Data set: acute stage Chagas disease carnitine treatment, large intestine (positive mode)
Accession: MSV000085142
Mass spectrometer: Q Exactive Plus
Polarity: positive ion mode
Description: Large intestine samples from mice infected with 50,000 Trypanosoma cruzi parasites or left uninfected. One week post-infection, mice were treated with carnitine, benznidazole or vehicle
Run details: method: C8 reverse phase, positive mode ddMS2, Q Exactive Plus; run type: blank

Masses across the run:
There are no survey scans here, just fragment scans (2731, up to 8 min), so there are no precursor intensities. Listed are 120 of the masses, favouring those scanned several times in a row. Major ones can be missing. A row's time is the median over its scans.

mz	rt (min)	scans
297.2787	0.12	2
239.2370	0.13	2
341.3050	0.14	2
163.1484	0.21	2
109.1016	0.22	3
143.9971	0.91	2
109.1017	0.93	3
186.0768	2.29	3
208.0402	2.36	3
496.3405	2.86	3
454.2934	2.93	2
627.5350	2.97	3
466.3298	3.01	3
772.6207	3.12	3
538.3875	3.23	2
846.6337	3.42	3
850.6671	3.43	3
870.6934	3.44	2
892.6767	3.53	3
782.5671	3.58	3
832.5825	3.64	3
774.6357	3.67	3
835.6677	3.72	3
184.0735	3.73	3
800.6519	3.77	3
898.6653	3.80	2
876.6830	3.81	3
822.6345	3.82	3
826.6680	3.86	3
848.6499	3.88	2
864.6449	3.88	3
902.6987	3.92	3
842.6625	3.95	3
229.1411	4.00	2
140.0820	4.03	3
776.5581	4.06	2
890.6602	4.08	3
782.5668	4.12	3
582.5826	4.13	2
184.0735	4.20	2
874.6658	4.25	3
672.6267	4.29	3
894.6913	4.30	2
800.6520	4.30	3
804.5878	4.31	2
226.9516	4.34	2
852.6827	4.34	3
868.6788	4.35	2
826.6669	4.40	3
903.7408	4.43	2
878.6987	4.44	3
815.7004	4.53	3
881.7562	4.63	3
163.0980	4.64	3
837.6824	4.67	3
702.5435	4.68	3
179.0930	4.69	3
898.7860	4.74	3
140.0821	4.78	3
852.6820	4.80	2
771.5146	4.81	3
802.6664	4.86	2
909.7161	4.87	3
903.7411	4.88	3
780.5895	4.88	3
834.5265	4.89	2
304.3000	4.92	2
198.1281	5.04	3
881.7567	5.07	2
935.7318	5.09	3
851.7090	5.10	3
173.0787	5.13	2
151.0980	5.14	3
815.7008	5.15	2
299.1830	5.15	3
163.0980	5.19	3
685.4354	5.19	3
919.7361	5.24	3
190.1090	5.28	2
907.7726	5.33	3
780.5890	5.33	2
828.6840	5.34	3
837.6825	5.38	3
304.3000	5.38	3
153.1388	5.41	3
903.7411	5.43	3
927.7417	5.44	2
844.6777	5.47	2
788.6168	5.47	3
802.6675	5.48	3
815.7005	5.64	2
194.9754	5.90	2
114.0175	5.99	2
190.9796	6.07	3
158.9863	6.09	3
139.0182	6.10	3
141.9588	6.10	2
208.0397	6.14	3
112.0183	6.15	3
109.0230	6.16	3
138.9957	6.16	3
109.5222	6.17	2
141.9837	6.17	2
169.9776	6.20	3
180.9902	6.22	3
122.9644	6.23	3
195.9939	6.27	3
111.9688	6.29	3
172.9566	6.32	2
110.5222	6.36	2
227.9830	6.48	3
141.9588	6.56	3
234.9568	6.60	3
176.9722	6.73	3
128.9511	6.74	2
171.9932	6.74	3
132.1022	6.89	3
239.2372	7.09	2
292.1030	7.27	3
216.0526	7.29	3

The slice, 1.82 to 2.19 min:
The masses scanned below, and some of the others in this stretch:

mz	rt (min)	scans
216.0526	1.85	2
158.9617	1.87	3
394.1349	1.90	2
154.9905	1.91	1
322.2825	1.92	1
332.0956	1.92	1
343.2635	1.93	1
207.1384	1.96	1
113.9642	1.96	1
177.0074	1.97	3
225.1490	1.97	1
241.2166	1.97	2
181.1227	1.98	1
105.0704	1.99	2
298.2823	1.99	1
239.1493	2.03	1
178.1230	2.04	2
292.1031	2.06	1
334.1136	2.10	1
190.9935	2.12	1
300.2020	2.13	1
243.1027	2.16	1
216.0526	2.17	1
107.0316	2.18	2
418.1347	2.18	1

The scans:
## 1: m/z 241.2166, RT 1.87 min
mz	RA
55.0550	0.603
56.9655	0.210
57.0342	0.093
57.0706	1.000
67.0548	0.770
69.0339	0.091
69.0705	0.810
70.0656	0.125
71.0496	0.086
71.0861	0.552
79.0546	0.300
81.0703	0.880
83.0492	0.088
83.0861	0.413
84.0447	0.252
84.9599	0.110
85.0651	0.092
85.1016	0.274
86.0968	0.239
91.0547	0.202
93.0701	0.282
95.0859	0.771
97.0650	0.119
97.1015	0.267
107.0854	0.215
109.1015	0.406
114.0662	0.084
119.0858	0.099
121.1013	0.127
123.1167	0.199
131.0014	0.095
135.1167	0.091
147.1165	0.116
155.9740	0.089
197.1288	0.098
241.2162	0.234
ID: Fragments with one fitting formula: 123.1167 C9H15+, 109.1015 C8H13+, 97.1015 C7H13+, 97.0650 C6H9O+, 95.0859 C7H11+, 85.1016 C6H13+, 85.0651 C5H9O+, 83.0861 C6H11+, 83.0492 C5H7O+, 81.0703 C6H9+, 71.0861 C5H11+, 71.0496 C4H7O+, 69.0705 C5H9+, 69.0339 C4H5O+, 67.0548 C5H7+, 57.0342 C3H5O+. Formula: undetermined. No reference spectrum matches.

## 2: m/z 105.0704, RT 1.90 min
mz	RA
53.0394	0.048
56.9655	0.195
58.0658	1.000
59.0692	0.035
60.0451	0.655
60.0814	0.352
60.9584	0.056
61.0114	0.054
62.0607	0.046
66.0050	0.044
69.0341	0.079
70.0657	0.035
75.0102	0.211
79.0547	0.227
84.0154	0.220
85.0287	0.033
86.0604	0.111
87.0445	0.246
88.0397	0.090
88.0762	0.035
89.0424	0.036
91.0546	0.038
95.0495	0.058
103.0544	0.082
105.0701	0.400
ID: Ion formula probably C8H9+. May be an in-source fragment. Much of the strong signal is not assigned to this ion.

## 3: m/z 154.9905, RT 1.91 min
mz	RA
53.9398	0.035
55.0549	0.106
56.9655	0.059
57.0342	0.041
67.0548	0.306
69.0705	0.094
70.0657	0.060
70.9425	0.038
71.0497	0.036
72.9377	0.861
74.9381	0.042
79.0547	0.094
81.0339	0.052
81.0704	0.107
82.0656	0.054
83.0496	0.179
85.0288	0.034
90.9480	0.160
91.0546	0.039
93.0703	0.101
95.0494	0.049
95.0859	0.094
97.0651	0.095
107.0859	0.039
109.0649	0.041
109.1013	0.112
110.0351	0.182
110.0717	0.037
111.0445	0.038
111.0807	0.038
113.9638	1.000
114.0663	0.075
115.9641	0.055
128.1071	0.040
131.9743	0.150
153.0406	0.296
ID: Reads as iron adduct ion (FeC4H7N2O+).

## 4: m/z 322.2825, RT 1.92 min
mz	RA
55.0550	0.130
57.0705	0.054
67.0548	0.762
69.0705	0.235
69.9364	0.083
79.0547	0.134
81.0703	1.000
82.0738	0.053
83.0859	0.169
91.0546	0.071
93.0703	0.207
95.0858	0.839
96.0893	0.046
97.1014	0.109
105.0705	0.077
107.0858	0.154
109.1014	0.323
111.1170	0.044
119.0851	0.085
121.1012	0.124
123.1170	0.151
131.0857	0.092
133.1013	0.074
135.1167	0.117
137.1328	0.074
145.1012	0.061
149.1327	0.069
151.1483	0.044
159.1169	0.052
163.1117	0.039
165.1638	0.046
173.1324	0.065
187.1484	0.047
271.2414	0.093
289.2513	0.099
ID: Fragments with one fitting formula: 109.1014 C8H13+, 107.0858 C8H11+, 105.0705 C8H9+, 97.1014 C7H13+, 95.0858 C7H11+, 93.0703 C7H9+, 91.0546 C7H7+, 83.0859 C6H11+, 81.0703 C6H9+, 79.0547 C6H7+, 69.0705 C5H9+, 67.0548 C5H7+, 57.0705 C4H9+. Formula: undetermined. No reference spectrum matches.

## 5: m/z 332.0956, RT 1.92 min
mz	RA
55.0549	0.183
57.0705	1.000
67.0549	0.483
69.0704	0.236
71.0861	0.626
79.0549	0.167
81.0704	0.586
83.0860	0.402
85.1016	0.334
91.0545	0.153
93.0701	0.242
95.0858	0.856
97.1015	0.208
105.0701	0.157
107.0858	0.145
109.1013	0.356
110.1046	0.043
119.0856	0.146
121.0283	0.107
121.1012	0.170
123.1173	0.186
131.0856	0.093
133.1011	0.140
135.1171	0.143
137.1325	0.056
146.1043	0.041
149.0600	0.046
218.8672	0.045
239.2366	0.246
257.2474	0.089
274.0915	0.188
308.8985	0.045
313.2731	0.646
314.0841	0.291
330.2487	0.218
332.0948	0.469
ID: Tentatively N-acetylneuraminate, CC(=O)NC1C(O)CC(O)(C(=O)O)OC1C(O)C(O)CO or a related isomer (C11H19NO9, [M+Na]+). Class: Organooxygen compounds. This ion alone may not settle the call.
Fragment ions:
332.0948 C11H19NNaO9+ precursor
149.0600 C9H9O2+
133.1011 C10H13+
131.0856 C10H11+
123.1173 C9H15+
121.0283 C7H5O2+
119.0856 C9H11+
109.1013 C8H13+
107.0858 C8H11+
105.0701 C8H9+
97.1015 C7H13+
95.0858 C7H11+
93.0701 C7H9+
91.0545 C7H7+
85.1016 C6H13+
83.0860 C6H11+
81.0704 C6H9+
79.0549 C6H7+
71.0861 C5H11+
69.0704 C5H9+
67.0549 C5H7+
57.0705 C4H9+
55.0549 C4H7+

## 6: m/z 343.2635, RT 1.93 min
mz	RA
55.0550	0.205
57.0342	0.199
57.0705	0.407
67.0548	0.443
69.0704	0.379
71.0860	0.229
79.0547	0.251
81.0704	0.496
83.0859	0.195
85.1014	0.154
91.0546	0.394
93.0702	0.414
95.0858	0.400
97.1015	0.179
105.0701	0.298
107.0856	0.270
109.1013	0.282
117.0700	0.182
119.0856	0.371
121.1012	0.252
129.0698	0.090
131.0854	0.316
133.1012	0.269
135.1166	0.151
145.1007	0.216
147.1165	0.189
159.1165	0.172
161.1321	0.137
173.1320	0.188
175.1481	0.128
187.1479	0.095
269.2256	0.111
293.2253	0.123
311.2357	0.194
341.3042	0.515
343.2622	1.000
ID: Ion formula C23H35O2+; adduct and structure open. Class: Fatty Acyls.
Fragment ions:
343.2622 C23H35O2+ precursor
187.1479 C14H19+
175.1481 C13H19+
173.1320 C13H17+
161.1321 C12H17+
159.1165 C12H15+
147.1165 C11H15+
145.1007 C11H13+
135.1166 C10H15+
133.1012 C10H13+
131.0854 C10H11+
129.0698 C10H9+
119.0856 C9H11+
117.0700 C9H9+
109.1013 C8H13+
107.0856 C8H11+
105.0701 C8H9+
97.1015 C7H13+
95.0858 C7H11+
93.0702 C7H9+
91.0546 C7H7+
85.1014 C6H13+
83.0859 C6H11+
81.0704 C6H9+
79.0547 C6H7+
71.0860 C5H11+
69.0704 C5H9+
67.0548 C5H7+
57.0705 C4H9+
57.0342 C3H5O+
55.0550 C4H7+

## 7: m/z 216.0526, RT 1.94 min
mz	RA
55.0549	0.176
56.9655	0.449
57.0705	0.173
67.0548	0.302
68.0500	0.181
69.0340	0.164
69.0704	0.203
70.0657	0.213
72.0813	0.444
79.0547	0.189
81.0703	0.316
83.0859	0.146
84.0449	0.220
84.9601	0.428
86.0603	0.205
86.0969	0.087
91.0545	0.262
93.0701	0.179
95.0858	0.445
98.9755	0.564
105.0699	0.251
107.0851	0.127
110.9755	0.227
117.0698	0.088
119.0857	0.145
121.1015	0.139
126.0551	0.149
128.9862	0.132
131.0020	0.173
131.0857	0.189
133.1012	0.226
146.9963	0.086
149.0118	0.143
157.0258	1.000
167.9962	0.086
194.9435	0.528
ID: Fragments with one fitting formula: 126.0551 C6H8NO2+, 86.0603 C4H8NO+, 84.0449 C4H6NO+, 83.0859 C6H11+, 81.0703 C6H9+, 79.0547 C6H7+, 72.0813 C4H10N+, 70.0657 C4H8N+, 69.0704 C5H9+, 69.0340 C4H5O+, 68.0500 C4H6N+, 67.0548 C5H7+, 57.0705 C4H9+, 55.0549 C4H7+. Formula: undetermined. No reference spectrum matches.

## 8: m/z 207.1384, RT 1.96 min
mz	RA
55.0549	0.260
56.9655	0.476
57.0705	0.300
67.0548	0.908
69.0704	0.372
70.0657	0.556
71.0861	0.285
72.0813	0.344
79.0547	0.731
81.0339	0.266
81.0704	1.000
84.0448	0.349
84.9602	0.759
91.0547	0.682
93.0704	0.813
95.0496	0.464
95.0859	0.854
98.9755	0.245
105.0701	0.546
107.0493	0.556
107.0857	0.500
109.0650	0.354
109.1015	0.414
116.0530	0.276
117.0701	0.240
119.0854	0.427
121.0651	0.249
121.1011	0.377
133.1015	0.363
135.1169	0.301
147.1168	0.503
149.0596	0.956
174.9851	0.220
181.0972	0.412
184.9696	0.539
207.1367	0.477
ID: Losses from the precursor: C2H4O2 to 147.1168. Fragments with one fitting formula: 147.1168 C11H15+, 135.1169 C10H15+, 133.1015 C10H13+, 121.0651 C8H9O+, 119.0854 C9H11+, 117.0701 C9H9+, 109.1015 C8H13+, 109.0650 C7H9O+, 107.0857 C8H11+, 107.0493 C7H7O+, 105.0701 C8H9+, 95.0859 C7H11+, 95.0496 C6H7O+, 93.0704 C7H9+, 91.0547 C7H7+, 81.0704 C6H9+, 81.0339 C5H5O+, 79.0547 C6H7+, 72.0813 C4H10N+, 71.0861 C5H11+, 70.0657 C4H8N+, 69.0704 C5H9+, 67.0548 C5H7+, 57.0705 C4H9+. Formula: undetermined. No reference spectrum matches.

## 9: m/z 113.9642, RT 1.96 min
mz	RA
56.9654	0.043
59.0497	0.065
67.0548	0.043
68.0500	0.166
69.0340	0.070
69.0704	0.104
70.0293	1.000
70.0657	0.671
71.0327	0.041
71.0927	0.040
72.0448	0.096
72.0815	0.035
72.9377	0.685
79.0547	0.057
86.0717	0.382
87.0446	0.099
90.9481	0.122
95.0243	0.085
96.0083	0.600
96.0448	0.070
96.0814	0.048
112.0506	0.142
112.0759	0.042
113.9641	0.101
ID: Formula: undetermined. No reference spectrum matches.

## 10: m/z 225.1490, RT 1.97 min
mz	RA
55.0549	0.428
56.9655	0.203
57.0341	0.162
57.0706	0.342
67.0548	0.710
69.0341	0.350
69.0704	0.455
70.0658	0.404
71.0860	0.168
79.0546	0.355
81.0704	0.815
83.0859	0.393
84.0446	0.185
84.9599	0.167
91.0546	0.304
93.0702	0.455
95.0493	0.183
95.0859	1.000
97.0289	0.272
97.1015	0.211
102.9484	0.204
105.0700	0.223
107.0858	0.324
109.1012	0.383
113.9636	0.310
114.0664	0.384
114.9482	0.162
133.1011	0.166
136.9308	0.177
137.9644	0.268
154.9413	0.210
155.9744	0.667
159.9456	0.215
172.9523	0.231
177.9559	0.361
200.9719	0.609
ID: Fragments with one fitting formula: 133.1011 C10H13+, 109.1012 C8H13+, 107.0858 C8H11+, 105.0700 C8H9+, 97.1015 C7H13+, 97.0289 C5H5O2+, 95.0859 C7H11+, 95.0493 C6H7O+, 93.0702 C7H9+, 91.0546 C7H7+, 83.0859 C6H11+, 81.0704 C6H9+, 79.0546 C6H7+, 71.0860 C5H11+, 69.0704 C5H9+, 69.0341 C4H5O+, 67.0548 C5H7+, 57.0341 C3H5O+. Formula: undetermined. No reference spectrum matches.

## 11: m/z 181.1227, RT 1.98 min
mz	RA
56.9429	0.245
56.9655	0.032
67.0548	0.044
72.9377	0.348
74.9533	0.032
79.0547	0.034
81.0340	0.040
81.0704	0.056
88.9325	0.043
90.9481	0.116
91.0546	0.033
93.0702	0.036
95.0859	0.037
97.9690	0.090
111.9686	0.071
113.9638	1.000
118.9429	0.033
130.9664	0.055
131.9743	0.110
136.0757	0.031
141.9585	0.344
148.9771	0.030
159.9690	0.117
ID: Ion formula probably C11H17O2+. The call may need more than this one scan. Much of the strong signal is not assigned to this ion.

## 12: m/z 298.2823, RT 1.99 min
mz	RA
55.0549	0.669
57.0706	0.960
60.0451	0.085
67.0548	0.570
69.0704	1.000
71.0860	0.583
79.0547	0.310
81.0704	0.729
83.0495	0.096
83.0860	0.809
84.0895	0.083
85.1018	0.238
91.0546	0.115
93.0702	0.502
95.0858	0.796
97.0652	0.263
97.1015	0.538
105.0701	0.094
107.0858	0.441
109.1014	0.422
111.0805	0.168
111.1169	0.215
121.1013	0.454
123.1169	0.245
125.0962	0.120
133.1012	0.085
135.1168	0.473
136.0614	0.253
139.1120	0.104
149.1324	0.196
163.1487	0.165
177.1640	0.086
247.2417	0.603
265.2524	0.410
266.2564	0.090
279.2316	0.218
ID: Ion formula probably C19H37O2+. What was isolated is the M+1 isotope of that ion.

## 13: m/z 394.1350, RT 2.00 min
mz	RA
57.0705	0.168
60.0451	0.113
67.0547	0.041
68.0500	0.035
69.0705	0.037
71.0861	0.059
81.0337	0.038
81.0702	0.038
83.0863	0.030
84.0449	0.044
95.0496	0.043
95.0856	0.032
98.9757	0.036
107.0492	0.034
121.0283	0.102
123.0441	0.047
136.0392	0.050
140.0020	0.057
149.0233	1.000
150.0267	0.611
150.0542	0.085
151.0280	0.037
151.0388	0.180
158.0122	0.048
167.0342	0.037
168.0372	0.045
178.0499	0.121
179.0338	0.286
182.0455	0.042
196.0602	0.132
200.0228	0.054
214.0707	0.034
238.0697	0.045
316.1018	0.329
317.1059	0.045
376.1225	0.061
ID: C15H24NO11+; most likely C15H23NO11 as [M+H]+. No structure assigned.
Structure candidates for C15H23NO11 [M+H]+, most likely first:
CC(=O)NC1C(O)CC(O)(C(=O)O)OC1C(OC(C)=O)C(O)COC(C)=O (10%)
CC(=O)NC(C(O)CC(=O)C(=O)O)C(O)C(OC(C)=O)C(O)COC(C)=O (4%)
CC(=O)NC1C(O)CC(O)(C(=O)O)OC1C(O)C(COC(C)=O)OC(C)=O (4%)
not listed (82%)
Fragment ions:
196.0602 C9H10NO4+
182.0455 C8H8NO4+
179.0338 C9H7O4+
178.0499 C9H8NO3+
151.0388 C8H7O3+
149.0233 C8H5O3+
136.0392 C7H6NO2+
123.0441 C7H7O2+
121.0283 C7H5O2+
95.0496 C6H7O+
84.0449 C4H6NO+
71.0861 C5H11+
67.0547 C5H7+
60.0451 C2H6NO+
57.0705 C4H9+

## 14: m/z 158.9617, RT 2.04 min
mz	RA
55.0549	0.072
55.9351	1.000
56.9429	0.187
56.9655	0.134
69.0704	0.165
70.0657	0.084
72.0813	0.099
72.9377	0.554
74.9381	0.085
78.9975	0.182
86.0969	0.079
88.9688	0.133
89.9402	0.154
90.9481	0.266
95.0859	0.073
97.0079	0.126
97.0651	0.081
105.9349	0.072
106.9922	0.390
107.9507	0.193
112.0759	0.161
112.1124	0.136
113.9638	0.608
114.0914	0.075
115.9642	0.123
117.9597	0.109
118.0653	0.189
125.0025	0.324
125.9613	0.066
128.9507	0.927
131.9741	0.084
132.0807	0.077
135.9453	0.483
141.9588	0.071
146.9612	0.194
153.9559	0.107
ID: Likely salt cluster ion.

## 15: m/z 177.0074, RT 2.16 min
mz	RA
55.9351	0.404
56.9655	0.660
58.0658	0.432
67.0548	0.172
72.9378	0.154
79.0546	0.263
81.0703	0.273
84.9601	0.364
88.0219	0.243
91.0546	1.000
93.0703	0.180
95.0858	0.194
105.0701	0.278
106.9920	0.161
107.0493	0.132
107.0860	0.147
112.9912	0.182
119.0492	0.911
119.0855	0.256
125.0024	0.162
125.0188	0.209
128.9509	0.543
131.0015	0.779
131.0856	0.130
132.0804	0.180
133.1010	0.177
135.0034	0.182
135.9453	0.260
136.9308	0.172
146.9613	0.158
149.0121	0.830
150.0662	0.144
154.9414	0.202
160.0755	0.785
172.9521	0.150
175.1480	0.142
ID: Likely metal adduct ion.

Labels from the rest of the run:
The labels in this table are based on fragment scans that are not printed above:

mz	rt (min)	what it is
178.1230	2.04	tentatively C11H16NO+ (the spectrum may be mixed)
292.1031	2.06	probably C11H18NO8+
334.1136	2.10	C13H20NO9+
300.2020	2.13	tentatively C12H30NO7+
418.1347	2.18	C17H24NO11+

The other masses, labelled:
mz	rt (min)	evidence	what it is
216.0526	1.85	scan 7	unknown
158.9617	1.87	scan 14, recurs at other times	probably a salt cluster ion (perhaps background, or a peak's tail)
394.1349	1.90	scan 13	probably C15H23NO11 [M+H]+
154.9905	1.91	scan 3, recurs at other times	probably an iron adduct ion (perhaps background, or a peak's tail)
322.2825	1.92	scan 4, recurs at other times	unknown (perhaps background, or a peak's tail)
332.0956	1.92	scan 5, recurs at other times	tentatively N-acetylneuraminate or an isomer, C11H19NO9 [M+Na]+ (perhaps background, or a peak's tail)
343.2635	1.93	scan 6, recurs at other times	C23H35O2+ (perhaps background, or a peak's tail)
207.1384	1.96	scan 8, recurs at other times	unknown (perhaps background, or a peak's tail)
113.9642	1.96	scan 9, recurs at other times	unknown (perhaps background, or a peak's tail)
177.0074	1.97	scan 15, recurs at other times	probably a metal adduct ion (perhaps background, or a peak's tail)
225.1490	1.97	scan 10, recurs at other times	unknown (perhaps background, or a peak's tail)
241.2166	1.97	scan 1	unknown
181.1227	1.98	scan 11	tentatively C11H17O2+ (the spectrum may be mixed)
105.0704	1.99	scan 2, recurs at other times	tentatively C8H9+ (the spectrum may be mixed) (perhaps background, or a peak's tail)
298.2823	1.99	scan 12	perhaps an isotope peak of C19H37O2+
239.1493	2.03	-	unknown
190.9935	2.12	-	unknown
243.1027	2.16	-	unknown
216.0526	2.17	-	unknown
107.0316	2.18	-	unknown